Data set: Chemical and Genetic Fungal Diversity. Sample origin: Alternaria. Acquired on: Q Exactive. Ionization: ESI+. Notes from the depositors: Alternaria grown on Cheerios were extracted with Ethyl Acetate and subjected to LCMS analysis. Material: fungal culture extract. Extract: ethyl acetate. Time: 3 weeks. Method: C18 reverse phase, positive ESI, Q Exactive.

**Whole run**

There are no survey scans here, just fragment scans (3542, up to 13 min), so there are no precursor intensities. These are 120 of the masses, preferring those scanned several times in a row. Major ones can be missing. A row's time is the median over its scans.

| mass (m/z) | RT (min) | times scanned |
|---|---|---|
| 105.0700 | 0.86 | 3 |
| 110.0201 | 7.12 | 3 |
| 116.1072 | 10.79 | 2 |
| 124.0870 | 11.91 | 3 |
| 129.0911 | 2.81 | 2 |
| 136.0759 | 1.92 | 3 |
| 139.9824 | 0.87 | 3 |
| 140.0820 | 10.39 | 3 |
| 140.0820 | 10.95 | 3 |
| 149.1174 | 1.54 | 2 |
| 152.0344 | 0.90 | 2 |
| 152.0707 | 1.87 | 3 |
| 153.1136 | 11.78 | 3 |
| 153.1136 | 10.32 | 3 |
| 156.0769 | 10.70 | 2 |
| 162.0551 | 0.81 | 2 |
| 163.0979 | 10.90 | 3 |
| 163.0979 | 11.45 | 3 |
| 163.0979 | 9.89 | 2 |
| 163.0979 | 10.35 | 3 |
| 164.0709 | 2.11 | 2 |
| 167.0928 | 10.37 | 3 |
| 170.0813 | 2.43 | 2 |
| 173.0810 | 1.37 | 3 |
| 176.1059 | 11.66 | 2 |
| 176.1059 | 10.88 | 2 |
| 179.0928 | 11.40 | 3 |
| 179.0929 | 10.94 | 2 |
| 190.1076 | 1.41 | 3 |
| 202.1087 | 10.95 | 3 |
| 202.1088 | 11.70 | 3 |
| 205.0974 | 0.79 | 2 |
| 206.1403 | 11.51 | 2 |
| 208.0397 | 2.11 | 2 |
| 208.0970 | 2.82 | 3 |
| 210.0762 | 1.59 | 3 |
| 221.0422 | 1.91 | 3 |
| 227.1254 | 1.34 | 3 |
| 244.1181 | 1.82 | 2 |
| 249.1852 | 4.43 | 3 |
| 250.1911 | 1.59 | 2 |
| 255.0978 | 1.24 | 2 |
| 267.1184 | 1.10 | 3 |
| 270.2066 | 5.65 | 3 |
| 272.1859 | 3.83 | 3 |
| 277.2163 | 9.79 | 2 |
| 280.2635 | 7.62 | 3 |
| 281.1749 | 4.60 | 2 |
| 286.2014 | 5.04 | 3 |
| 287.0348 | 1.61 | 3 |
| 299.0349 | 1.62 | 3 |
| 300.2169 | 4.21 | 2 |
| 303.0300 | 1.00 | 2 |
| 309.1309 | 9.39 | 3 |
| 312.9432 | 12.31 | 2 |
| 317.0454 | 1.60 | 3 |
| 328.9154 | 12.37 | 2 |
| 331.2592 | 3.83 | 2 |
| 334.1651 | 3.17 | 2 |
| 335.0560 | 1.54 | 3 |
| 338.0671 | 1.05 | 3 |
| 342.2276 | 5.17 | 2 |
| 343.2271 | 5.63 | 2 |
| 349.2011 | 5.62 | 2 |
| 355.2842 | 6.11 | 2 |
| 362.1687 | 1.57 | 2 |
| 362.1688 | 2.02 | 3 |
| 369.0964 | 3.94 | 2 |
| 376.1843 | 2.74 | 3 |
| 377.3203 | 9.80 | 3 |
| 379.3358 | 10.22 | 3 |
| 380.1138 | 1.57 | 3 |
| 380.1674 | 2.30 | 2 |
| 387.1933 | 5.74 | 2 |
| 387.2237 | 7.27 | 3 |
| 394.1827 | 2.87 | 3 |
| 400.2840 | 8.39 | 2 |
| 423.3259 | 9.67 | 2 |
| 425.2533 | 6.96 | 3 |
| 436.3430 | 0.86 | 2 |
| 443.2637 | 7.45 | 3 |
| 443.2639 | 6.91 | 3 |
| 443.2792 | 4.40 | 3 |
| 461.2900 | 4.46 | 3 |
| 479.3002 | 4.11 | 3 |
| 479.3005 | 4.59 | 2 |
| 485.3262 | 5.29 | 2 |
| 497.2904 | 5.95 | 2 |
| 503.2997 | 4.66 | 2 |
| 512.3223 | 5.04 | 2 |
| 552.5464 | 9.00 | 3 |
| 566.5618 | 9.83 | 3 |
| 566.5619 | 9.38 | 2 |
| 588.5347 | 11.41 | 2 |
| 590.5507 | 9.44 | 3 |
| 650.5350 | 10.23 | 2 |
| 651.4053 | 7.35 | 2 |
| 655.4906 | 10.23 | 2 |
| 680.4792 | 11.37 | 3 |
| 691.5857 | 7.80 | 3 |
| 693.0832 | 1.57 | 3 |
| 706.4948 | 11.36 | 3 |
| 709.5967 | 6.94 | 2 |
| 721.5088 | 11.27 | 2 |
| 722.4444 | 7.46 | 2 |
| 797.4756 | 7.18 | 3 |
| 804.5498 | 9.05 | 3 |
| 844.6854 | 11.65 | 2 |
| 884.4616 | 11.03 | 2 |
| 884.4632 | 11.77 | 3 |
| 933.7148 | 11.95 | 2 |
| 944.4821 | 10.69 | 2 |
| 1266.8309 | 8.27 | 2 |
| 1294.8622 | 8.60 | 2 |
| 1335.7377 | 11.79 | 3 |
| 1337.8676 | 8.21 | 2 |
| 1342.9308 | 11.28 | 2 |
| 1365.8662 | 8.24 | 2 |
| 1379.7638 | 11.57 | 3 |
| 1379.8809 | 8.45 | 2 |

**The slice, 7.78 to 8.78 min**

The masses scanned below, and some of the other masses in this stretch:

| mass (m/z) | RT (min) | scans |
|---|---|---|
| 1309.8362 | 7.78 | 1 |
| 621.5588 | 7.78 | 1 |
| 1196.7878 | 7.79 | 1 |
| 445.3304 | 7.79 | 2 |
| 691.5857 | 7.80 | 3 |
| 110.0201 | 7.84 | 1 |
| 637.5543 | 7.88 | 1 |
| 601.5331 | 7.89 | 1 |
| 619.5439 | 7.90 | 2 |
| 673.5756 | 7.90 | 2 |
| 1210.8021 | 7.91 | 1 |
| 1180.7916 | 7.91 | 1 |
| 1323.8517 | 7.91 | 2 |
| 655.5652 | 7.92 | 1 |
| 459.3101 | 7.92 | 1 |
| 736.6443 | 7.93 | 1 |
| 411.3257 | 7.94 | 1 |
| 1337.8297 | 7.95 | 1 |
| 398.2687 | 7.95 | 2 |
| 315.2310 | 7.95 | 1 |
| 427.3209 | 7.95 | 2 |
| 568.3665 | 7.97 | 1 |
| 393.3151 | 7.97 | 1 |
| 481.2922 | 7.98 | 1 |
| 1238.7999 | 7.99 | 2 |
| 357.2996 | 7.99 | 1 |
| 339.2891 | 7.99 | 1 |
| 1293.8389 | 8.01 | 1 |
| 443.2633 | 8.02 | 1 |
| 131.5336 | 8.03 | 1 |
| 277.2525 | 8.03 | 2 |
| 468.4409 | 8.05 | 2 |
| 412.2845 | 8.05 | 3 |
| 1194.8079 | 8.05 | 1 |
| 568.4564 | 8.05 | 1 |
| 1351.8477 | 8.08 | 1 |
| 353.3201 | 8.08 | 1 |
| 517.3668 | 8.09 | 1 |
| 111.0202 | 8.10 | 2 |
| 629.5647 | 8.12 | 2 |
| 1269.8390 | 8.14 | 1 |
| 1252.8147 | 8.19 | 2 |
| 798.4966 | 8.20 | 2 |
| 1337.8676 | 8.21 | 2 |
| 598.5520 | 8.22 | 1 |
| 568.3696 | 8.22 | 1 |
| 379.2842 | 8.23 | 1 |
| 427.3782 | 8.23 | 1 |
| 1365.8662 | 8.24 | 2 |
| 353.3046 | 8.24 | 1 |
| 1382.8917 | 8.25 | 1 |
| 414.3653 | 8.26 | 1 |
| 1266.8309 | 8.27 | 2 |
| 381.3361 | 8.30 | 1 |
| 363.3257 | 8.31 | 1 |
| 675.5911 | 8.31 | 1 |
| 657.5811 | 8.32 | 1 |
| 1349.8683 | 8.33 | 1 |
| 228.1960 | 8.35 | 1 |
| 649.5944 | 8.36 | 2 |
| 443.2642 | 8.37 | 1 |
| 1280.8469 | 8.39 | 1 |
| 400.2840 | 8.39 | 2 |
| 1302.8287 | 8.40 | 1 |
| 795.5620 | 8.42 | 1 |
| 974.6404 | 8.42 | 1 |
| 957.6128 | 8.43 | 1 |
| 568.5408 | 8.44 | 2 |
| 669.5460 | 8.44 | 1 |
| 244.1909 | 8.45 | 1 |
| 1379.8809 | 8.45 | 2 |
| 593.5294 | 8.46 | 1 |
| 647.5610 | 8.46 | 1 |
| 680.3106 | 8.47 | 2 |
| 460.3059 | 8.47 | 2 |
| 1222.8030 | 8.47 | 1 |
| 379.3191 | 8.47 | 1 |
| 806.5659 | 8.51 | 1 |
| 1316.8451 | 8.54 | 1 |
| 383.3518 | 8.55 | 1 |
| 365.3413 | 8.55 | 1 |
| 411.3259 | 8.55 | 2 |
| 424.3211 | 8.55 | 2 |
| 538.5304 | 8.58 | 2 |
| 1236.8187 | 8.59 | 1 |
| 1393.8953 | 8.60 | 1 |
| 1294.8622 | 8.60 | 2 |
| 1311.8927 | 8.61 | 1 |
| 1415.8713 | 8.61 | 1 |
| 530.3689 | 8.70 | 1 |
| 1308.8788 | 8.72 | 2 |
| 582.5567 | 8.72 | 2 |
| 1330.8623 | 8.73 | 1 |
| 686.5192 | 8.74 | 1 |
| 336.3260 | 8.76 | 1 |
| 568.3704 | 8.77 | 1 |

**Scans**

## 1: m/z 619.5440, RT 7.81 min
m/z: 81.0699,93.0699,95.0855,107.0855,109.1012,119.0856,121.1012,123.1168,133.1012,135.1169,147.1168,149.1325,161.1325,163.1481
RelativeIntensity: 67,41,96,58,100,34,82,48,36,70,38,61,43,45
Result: The ion is best explained as C43H71O2+.
Annotated peaks: 81.0699: C6H9+; 93.0699: C7H9+; 95.0855: C7H11+; 107.0855: C8H11+; 109.1012: C8H13+; 119.0856: C9H11+; 133.1012: C10H13+; 135.1169: C10H15+; 147.1168: C11H15+; 149.1325: C11H17+; 161.1325: C12H17+; 163.1481: C12H19+

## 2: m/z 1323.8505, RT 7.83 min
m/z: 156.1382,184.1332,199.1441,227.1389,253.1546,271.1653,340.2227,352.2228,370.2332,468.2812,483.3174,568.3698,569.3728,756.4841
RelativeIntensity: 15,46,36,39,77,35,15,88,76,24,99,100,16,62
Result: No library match. No confident formula. Small ions: 156.1382 C9H18NO+.

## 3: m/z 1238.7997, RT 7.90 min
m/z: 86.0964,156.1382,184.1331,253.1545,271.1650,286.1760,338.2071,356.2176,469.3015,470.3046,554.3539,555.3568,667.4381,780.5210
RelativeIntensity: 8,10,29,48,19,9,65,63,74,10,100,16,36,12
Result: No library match. No confident formula. Small ions: 156.1382 C9H18NO+, 86.0964 C5H12N+.

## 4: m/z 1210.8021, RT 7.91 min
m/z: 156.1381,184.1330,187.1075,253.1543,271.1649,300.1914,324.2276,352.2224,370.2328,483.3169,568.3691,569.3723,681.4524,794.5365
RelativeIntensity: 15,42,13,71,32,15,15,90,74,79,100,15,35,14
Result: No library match. No confident formula. Small ions: 156.1381 C9H18NO+.

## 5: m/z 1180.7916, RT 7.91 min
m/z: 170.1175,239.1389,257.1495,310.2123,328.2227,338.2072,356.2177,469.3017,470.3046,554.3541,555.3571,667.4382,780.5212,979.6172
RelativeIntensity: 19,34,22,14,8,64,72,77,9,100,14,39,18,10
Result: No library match. No confident formula. Small ions: 170.1175 C9H16NO2+.

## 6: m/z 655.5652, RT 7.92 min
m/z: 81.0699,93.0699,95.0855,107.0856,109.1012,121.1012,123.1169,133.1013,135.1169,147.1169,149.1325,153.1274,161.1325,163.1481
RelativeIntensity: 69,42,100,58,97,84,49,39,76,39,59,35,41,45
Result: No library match. No confident formula. Small ions: 163.1481 C12H19+, 161.1325 C12H17+, 153.1274 C10H17O+, 149.1325 C11H17+, 147.1169 C11H15+, 135.1169 C10H15+, 133.1013 C10H13+, 109.1012 C8H13+, 107.0856 C8H11+, 95.0855 C7H11+, 93.0699 C7H9+, 81.0699 C6H9+.

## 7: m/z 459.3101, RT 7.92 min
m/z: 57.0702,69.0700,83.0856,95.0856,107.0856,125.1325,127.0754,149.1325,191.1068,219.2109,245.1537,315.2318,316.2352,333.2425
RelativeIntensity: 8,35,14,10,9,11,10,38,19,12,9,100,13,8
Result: [M+H]+ of C28H42O5; a weak lead is Chaxine B, CC(C)C(C)C=CC(C)C1CCC2C(=CC(=O)OC3(C)CCC(O)CC3=O)C(=O)CCC21C or something close to it. Confidence 0.51.
Annotated peaks: 57.0702: C4H9+; 69.0700: C5H9+; 83.0856: C6H11+; 95.0856: C7H11+; 107.0856: C8H11+; 125.1325: C9H17+; 127.0754: C7H11O2+; 149.1325: C11H17+; 191.1068: C12H15O2+; 219.2109: C16H27+; 245.1537: C16H21O2+; 315.2318: C21H31O2+; 333.2425: C21H33O3+
Ranked candidates for C28H42O5 [M+H]+: 0.41 Chaxine B, CC(C)C(C)C=CC(C)C1CCC2C(=CC(=O)OC3(C)CCC(O)CC3=O)C(=O)CCC21C; 0.16 CC(C)C(C)C=CC(C)C1CCC2C(=CC(=O)OC3CCC(C)(O)C(=O)C3)C(=O)CCC21C; 0.43 something else

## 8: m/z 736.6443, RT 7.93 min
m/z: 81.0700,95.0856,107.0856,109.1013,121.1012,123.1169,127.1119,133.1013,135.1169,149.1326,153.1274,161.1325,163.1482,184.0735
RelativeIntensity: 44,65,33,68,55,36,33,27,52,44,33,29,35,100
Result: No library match. No confident formula. Small ions: 163.1482 C12H19+, 161.1325 C12H17+, 153.1274 C10H17O+, 149.1326 C11H17+, 135.1169 C10H15+, 133.1013 C10H13+, 127.1119 C8H15O+, 109.1013 C8H13+, 107.0856 C8H11+, 95.0856 C7H11+, 81.0700 C6H9+.

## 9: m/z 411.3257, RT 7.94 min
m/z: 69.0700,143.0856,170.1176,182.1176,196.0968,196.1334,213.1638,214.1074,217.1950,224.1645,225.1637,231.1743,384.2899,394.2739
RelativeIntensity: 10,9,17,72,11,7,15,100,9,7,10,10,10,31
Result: Composition C28H43O2+; not identified further. A better scan would help confirm this. Much of the strong signal is not assigned to this ion.

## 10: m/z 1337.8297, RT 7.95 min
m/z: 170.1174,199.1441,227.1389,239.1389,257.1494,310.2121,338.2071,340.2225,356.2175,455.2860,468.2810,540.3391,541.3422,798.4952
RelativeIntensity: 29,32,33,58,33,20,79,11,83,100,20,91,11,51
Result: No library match. No confident formula. Small ions: 170.1174 C9H16NO2+.

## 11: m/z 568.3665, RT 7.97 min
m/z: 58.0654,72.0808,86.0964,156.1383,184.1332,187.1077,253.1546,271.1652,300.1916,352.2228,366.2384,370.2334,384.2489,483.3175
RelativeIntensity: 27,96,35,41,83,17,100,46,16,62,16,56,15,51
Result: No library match. No confident formula. Small ions: 156.1383 C9H18NO+, 86.0964 C5H12N+, 72.0808 C4H10N+, 58.0654 C3H8N+. Commonly read as 86.0964 (leucine or isoleucine immonium), though other structures fit.

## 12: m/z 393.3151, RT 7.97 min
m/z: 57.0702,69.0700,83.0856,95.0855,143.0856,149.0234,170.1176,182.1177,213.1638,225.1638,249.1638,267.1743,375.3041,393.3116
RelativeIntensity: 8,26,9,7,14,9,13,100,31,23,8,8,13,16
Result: Best ion formula, uncertain: C28H41O+. A better scan would help confirm this.

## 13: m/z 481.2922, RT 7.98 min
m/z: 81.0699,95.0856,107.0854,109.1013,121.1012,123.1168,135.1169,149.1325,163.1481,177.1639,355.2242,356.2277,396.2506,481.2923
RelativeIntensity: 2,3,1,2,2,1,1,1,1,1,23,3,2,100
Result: Appears at about the same time as scan 7, and the two masses fit one molecule, C28H42O5, as [M+H]+ there and [M+Na]+ here. That would make the ion C28H42NaO5+.
Annotated peaks: 81.0699: C6H9+; 95.0856: C7H11+; 107.0854: C8H11+; 109.1013: C8H13+; 135.1169: C10H15+; 149.1325: C11H17+; 163.1481: C12H19+; 355.2242: C21H32NaO3+; 481.2923: C28H42NaO5+ (precursor)

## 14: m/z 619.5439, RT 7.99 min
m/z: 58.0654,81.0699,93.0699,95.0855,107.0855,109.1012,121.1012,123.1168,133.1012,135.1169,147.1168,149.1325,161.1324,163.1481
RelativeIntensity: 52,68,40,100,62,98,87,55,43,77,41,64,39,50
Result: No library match. No confident formula. Small ions: 163.1481 C12H19+, 161.1324 C12H17+, 149.1325 C11H17+, 147.1168 C11H15+, 135.1169 C10H15+, 133.1012 C10H13+, 109.1012 C8H13+, 107.0855 C8H11+, 95.0855 C7H11+, 93.0699 C7H9+, 81.0699 C6H9+, 58.0654 C3H8N+.

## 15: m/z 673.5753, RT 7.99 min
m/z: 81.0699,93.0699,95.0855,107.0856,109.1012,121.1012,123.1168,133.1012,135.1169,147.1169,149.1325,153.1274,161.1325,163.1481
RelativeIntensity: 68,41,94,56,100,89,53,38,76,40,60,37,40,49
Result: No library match. Formula candidates: C43H77O5+ 0.60. Top candidate: [M+H]+ of C43H76O5. Assuming C43H77O5+: fragments: 163.1481 C12H19+, 161.1325 C12H17+, 153.1274 C10H17O+, 149.1325 C11H17+, 147.1169 C11H15+, 135.1169 C10H15+, 133.1012 C10H13+, 109.1012 C8H13+, 107.0856 C8H11+, 95.0855 C7H11+, 93.0699 C7H9+, 81.0699 C6H9+.

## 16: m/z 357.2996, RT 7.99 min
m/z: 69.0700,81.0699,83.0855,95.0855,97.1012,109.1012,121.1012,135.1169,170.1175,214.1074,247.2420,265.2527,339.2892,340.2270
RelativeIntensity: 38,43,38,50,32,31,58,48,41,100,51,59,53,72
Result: Composition C21H41O4+; not identified further. Confidence 1.00.
Annotated peaks: 69.0700: C5H9+; 81.0699: C6H9+; 83.0855: C6H11+; 95.0855: C7H11+; 97.1012: C7H13+; 109.1012: C8H13+; 135.1169: C10H15+; 247.2420: C18H31+; 265.2527: C18H33O+; 339.2892: C21H39O3+

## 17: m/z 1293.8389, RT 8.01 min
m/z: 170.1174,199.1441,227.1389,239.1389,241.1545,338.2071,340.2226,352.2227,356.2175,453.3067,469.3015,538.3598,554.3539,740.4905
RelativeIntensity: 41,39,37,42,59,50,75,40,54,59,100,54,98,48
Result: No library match. No confident formula. Small ions: 170.1174 C9H16NO2+.

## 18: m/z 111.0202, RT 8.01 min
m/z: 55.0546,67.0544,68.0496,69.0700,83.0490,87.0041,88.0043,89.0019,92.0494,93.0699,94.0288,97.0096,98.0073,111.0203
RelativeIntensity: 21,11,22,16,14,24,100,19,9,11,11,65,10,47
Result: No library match. No confident formula.

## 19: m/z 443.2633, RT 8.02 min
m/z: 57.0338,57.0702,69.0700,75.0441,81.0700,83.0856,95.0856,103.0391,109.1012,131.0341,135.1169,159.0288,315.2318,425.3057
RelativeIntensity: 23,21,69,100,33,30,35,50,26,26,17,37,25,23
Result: Likely formula C23H38O8 ([M+H]+, ion C23H39O8+). Confidence 0.75.
Annotated peaks: 57.0338: C3H5O+; 57.0702: C4H9+; 69.0700: C5H9+; 75.0441: C3H7O2+; 81.0700: C6H9+; 83.0856: C6H11+; 95.0856: C7H11+; 103.0391: C4H7O3+; 109.1012: C8H13+; 131.0341: C5H7O4+; 135.1169: C10H15+; 159.0288: C6H7O5+; 315.2318: C21H31O2+

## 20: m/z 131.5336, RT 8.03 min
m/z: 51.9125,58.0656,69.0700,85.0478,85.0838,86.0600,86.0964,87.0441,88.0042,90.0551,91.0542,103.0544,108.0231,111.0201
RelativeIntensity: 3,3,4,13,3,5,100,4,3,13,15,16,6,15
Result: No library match. No confident formula.

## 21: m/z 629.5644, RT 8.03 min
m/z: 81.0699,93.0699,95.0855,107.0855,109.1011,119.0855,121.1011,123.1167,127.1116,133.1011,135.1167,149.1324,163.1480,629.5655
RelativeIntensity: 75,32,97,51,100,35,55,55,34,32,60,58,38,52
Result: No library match. Formula candidates: C45H73O+ 0.65. Top candidate: [M+H]+ of C45H72O. Assuming C45H73O+: assigned product ions: 163.1480 C12H19+, 149.1324 C11H17+, 135.1167 C10H15+, 133.1011 C10H13+, 127.1116 C8H15O+, 119.0855 C9H11+, 109.1011 C8H13+, 107.0855 C8H11+, 95.0855 C7H11+, 93.0699 C7H9+, 81.0699 C6H9+.

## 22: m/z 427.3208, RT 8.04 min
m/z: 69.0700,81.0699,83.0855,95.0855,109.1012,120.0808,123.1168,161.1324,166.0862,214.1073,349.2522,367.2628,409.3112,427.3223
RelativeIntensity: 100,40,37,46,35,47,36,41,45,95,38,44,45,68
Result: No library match. No confident formula. Precursor loses H2O to 409.3112. Small ions: 161.1324 C12H17+, 120.0808 C8H10N+, 109.1012 C8H13+, 95.0855 C7H11+, 83.0855 C6H11+, 81.0699 C6H9+, 69.0700 C5H9+. Commonly read as 120.0808 (phenylalanine immonium), though other structures fit.

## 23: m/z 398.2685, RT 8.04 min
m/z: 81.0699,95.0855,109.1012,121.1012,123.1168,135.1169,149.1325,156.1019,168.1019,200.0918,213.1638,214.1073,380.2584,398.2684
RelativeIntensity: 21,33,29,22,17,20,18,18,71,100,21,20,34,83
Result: Best ion formula, uncertain: C25H36NO3+. Confidence 0.59.
Annotated peaks: 81.0699: C6H9+; 95.0855: C7H11+; 109.1012: C8H13+; 135.1169: C10H15+; 149.1325: C11H17+; 156.1019: C8H14NO2+; 168.1019: C9H14NO2+; 213.1638: C16H21+; 380.2584: C25H34NO2+; 398.2684: C25H36NO3+ (precursor)
Ranked candidates: 0.14 CC1CC(C)C2C(C=CC(C3(C)OC3C)C2C(=O)C2=C(O)C(C(C)C)N(C)C2=O)C1 as [M+H-H2O]+; 0.04 CC=C(C)C1C(C)=CC2C=CCC(C)C2C1C(O)=C1C(=O)C(C(C)C)N(C)C1=O as [M+H]+ (in silico); 0.82 something else

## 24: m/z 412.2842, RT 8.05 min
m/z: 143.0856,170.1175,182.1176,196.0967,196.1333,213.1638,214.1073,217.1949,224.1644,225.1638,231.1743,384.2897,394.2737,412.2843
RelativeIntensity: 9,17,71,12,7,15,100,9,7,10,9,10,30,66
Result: Composition C26H38NO3+; not identified further. Confidence 0.99.
Annotated peaks: 143.0856: C11H11+; 170.1175: C9H16NO2+; 182.1176: C10H16NO2+; 196.0967: C10H14NO3+; 196.1333: C11H18NO2+; 213.1638: C16H21+; 217.1949: C16H25+; 224.1644: C13H22NO2+; 225.1638: C17H21+; 231.1743: C16H23O+; 384.2897: C25H38NO2+; 394.2737: C26H36NO2+; 412.2843: C26H38NO3+ (precursor)

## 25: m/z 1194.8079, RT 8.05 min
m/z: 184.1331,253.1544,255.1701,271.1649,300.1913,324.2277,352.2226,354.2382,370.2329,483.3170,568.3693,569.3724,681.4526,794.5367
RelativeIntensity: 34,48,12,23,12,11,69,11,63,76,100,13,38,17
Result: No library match. No confident formula.

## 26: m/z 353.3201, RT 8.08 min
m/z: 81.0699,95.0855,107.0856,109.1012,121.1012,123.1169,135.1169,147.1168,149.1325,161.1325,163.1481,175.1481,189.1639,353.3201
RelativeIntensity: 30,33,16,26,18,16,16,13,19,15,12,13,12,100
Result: Composition C26H41+; not identified further. Confidence 0.93.
Annotated peaks: 81.0699: C6H9+; 95.0855: C7H11+; 107.0856: C8H11+; 109.1012: C8H13+; 135.1169: C10H15+; 147.1168: C11H15+; 149.1325: C11H17+; 161.1325: C12H17+; 163.1481: C12H19+; 175.1481: C13H19+; 189.1639: C14H21+; 353.3201: C26H41+ (precursor)

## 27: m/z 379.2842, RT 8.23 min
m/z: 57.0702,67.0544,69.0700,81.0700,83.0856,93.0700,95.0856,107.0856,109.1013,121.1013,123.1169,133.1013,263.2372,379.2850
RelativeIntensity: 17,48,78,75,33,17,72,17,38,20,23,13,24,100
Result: Composition C23H39O4+; not identified further. Confidence 1.00.
Annotated peaks: 57.0702: C4H9+; 67.0544: C5H7+; 69.0700: C5H9+; 81.0700: C6H9+; 83.0856: C6H11+; 93.0700: C7H9+; 95.0856: C7H11+; 107.0856: C8H11+; 109.1013: C8H13+; 133.1013: C10H13+; 263.2372: C18H31O+; 379.2850: C23H39O4+ (precursor)

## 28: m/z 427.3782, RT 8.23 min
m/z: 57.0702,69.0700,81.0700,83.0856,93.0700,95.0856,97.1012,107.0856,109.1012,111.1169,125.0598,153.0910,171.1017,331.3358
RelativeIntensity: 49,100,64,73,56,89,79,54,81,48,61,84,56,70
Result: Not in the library, but it fragments like FA 22:1 offset by +88.0524 = +C4H8O2. 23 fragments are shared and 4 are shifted. Ion C26H51O4+, neutral C26H50O4. Treat the relationship as a lead only.
Annotated peaks: 57.0702: C4H9+; 69.0700: C5H9+; 81.0700: C6H9+; 83.0856: C6H11+; 93.0700: C7H9+; 95.0856: C7H11+; 97.1012: C7H13+; 107.0856: C8H11+; 109.1012: C8H13+; 111.1169: C8H15+; 171.1017: C9H15O3+

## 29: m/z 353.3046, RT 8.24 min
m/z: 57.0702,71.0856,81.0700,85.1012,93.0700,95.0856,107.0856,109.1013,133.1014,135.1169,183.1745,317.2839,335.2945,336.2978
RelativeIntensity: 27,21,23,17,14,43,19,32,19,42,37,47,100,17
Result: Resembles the [M+H-H2O]+ spectrum of 8-hydroxy-8-(3-octyloxiran-2-yl)octanoic acid (CCCCCCCCC1OC1C(O)CCCCCCC(=O)O, m/z 297.2424); the precursor differs by +C4H8. (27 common, 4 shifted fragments) That gives C22H41O3+. The formula is firmer than the structure.
Annotated peaks: 57.0702: C4H9+; 71.0856: C5H11+; 81.0700: C6H9+; 85.1012: C6H13+; 93.0700: C7H9+; 95.0856: C7H11+; 107.0856: C8H11+; 109.1013: C8H13+; 135.1169: C10H15+; 317.2839: C22H37O+; 335.2945: C22H39O2+

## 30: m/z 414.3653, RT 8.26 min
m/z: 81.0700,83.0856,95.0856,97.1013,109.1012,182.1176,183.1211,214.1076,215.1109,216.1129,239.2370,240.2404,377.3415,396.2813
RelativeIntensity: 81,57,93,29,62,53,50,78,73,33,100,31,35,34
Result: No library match. No confident formula. Small ions: 109.1012 C8H13+, 97.1013 C7H13+, 95.0856 C7H11+, 83.0856 C6H11+, 81.0700 C6H9+.

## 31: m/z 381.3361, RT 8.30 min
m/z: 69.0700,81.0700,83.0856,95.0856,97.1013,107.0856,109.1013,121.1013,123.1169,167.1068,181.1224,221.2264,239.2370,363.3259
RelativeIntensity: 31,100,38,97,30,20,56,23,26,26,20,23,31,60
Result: A weak lead: FA 24:2;O, C24H44O3, [M+H]+. Confidence 0.52.
Annotated peaks: 69.0700: C5H9+; 81.0700: C6H9+; 83.0856: C6H11+; 95.0856: C7H11+; 97.1013: C7H13+; 107.0856: C8H11+; 109.1013: C8H13+; 167.1068: C10H15O2+; 181.1224: C11H17O2+; 221.2264: C16H29+; 239.2370: C16H31O+; 363.3259: C24H43O2+

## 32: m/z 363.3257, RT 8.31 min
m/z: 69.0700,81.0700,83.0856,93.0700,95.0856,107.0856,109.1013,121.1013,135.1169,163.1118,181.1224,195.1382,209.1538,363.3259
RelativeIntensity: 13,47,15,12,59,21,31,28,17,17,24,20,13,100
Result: Appears at about the same time as scan 31, and together they fit one molecule, C24H44O3, as [M+H]+ there and [M+H-H2O]+ here. So this ion is probably C24H43O2+.
Annotated peaks: 69.0700: C5H9+; 81.0700: C6H9+; 83.0856: C6H11+; 93.0700: C7H9+; 95.0856: C7H11+; 107.0856: C8H11+; 109.1013: C8H13+; 135.1169: C10H15+; 163.1118: C11H15O+; 181.1224: C11H17O2+; 195.1382: C12H19O2+; 209.1538: C13H21O2+; 363.3259: C24H43O2+ (precursor)

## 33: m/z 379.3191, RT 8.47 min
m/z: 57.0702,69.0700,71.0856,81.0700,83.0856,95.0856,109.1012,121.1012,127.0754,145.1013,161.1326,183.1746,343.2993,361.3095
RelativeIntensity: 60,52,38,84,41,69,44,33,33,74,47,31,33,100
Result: Composition C24H43O3+; not identified further. Confidence 0.98.
Annotated peaks: 57.0702: C4H9+; 69.0700: C5H9+; 71.0856: C5H11+; 81.0700: C6H9+; 83.0856: C6H11+; 95.0856: C7H11+; 109.1012: C8H13+; 127.0754: C7H11O2+; 145.1013: C11H13+; 161.1326: C12H17+; 183.1746: C12H23O+; 343.2993: C24H39O+; 361.3095: C24H41O2+

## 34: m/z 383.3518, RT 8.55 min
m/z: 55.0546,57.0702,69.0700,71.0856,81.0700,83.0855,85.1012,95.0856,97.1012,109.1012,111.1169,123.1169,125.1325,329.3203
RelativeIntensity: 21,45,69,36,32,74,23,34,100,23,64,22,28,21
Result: A weak lead: FA 24:1;O, C24H46O3, [M+H]+. Confidence 0.56.
Annotated peaks: 55.0546: C4H7+; 57.0702: C4H9+; 69.0700: C5H9+; 71.0856: C5H11+; 81.0700: C6H9+; 83.0855: C6H11+; 85.1012: C6H13+; 95.0856: C7H11+; 97.1012: C7H13+; 109.1012: C8H13+; 111.1169: C8H15+; 125.1325: C9H17+; 329.3203: C24H41+

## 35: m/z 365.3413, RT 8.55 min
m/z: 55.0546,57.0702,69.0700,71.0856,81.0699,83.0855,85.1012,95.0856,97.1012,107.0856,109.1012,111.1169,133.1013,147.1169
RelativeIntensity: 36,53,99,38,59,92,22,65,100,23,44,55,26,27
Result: Appears at about the same time as scan 34, and the two masses fit one molecule, C24H46O3, as [M+H]+ there and [M+H-H2O]+ here. The ion is then C24H45O2+.
Annotated peaks: 55.0546: C4H7+; 57.0702: C4H9+; 69.0700: C5H9+; 71.0856: C5H11+; 81.0699: C6H9+; 83.0855: C6H11+; 85.1012: C6H13+; 95.0856: C7H11+; 97.1012: C7H13+; 107.0856: C8H11+; 109.1012: C8H13+; 111.1169: C8H15+; 133.1013: C10H13+; 147.1169: C11H15+

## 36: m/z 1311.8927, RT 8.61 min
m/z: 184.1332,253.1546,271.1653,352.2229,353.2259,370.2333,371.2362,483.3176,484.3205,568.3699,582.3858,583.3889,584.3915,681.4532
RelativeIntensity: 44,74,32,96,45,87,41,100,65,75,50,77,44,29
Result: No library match. No confident formula.

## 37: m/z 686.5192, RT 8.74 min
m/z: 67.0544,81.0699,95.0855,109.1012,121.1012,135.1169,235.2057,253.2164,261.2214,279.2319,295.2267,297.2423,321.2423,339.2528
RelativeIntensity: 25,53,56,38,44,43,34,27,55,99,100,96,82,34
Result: Best ion formula, uncertain: C38H72NO9+. This ion alone may not settle the call. Confidence 0.55.
Annotated peaks: 67.0544: C5H7+; 81.0699: C6H9+; 95.0855: C7H11+; 109.1012: C8H13+; 135.1169: C10H15+; 235.2057: C16H27O+; 253.2164: C16H29O2+; 261.2214: C18H29O+; 279.2319: C18H31O2+; 295.2267: C18H31O3+; 297.2423: C18H33O3+; 321.2423: C20H33O3+; 339.2528: C20H35O4+

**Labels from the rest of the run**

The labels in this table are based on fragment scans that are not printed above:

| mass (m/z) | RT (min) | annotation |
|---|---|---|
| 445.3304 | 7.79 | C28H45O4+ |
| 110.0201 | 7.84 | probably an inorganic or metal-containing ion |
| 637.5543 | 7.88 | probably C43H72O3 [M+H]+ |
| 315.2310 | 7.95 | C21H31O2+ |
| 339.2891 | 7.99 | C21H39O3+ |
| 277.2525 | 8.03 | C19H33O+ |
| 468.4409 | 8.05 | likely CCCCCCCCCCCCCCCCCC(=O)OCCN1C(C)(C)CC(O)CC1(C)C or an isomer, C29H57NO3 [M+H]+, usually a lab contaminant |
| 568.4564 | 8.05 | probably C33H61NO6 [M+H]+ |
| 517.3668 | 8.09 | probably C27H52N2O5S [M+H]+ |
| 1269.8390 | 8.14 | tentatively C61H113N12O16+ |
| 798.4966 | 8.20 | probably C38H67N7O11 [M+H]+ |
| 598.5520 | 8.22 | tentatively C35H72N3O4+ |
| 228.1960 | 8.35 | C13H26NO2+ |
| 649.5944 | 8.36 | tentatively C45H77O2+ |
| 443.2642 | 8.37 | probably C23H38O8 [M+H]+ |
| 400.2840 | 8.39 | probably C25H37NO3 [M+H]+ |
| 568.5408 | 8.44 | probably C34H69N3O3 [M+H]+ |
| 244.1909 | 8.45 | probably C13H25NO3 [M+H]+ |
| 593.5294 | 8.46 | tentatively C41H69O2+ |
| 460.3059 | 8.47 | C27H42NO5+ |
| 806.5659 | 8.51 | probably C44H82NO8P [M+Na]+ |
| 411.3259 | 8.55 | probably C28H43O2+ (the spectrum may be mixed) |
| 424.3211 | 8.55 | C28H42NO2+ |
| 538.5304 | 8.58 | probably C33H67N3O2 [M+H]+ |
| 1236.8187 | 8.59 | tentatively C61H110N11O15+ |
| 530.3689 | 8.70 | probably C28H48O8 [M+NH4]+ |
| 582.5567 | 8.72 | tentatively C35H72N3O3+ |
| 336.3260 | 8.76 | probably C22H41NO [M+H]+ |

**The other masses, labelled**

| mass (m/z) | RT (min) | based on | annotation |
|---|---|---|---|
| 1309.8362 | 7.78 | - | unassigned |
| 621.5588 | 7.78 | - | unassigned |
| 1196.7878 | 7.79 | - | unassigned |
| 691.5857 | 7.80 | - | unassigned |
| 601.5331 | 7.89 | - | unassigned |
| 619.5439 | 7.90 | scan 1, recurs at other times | C43H71O2+ (perhaps background, or a peak's tail) |
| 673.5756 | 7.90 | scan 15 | unassigned |
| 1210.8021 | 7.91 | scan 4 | unassigned |
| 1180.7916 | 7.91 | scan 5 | unassigned |
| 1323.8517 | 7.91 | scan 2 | unassigned |
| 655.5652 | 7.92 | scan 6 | unassigned |
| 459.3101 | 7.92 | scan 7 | tentatively Chaxine B or an isomer, C28H42O5 [M+H]+ |
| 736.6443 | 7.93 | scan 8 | unassigned |
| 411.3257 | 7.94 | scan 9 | probably C28H43O2+ (the spectrum may be mixed) |
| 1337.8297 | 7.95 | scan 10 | unassigned |
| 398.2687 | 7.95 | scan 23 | tentatively C25H36NO3+ |
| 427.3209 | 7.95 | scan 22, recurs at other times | unassigned (perhaps background, or a peak's tail) |
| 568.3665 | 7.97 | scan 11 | unassigned |
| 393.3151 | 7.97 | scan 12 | tentatively C28H41O+ |
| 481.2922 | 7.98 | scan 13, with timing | probably [M+Na]+ of the molecule that gives 459.3101 (tentatively Chaxine B or an isomer) |
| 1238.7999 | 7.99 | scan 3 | unassigned |
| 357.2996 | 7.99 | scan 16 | C21H41O4+ |
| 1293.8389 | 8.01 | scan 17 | unassigned |
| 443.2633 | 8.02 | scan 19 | probably C23H38O8 [M+H]+ |
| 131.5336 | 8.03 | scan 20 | unassigned |
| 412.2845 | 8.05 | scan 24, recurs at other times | C26H38NO3+ (perhaps background, or a peak's tail) |
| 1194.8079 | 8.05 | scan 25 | unassigned |
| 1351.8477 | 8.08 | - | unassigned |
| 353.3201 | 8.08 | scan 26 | C26H41+ |
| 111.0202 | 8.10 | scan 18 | unassigned |
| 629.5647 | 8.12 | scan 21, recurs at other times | unassigned (perhaps background, or a peak's tail) |
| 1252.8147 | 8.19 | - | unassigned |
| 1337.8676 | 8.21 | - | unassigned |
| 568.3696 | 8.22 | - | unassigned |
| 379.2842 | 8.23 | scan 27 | C23H39O4+ |
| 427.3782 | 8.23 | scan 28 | C26H51O4+ |
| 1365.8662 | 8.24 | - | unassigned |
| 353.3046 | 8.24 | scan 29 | C22H41O3+ |
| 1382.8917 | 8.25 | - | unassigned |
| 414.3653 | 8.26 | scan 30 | unassigned |
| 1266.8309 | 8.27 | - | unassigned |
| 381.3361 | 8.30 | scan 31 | tentatively FA 24:2;O, C24H44O3 [M+H]+ |
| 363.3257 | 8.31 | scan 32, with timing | probably [M+H-H2O]+ of the molecule that gives 381.3361 (tentatively FA 24:2;O) |
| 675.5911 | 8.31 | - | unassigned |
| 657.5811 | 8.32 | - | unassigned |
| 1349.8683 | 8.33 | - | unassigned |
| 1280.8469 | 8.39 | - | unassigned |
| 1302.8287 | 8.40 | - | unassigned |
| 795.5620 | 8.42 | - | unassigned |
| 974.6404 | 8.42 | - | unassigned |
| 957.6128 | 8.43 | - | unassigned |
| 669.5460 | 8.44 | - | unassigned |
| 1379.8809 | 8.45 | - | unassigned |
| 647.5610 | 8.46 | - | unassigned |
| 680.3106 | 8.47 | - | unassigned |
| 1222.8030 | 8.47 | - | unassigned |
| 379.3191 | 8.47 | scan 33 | C24H43O3+ |
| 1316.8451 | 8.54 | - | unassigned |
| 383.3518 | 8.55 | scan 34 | tentatively FA 24:1;O, C24H46O3 [M+H]+ |
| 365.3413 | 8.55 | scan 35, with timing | probably [M+H-H2O]+ of the molecule that gives 383.3518 (tentatively FA 24:1;O) |
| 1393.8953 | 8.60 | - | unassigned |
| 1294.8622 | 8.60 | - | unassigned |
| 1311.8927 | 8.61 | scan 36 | unassigned |
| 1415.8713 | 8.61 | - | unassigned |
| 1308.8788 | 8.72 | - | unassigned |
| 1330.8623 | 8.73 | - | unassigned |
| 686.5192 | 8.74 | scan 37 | tentatively C38H72NO9+ |
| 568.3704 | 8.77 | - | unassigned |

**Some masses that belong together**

- At 7.92 min, 2 masses probably come from one molecule, tentatively Chaxine B or an isomer (C28H42O5): 459.3101 [M+H]+ and 481.2922 [M+Na]+.
- At 8.30 min, 2 masses probably come from one molecule, tentatively FA 24:2;O (C24H44O3): 381.3361 [M+H]+ and 363.3257 [M+H-H2O]+.
- At 8.55 min, 2 masses probably come from one molecule, tentatively FA 24:1;O (C24H46O3): 383.3518 [M+H]+ and 365.3413 [M+H-H2O]+.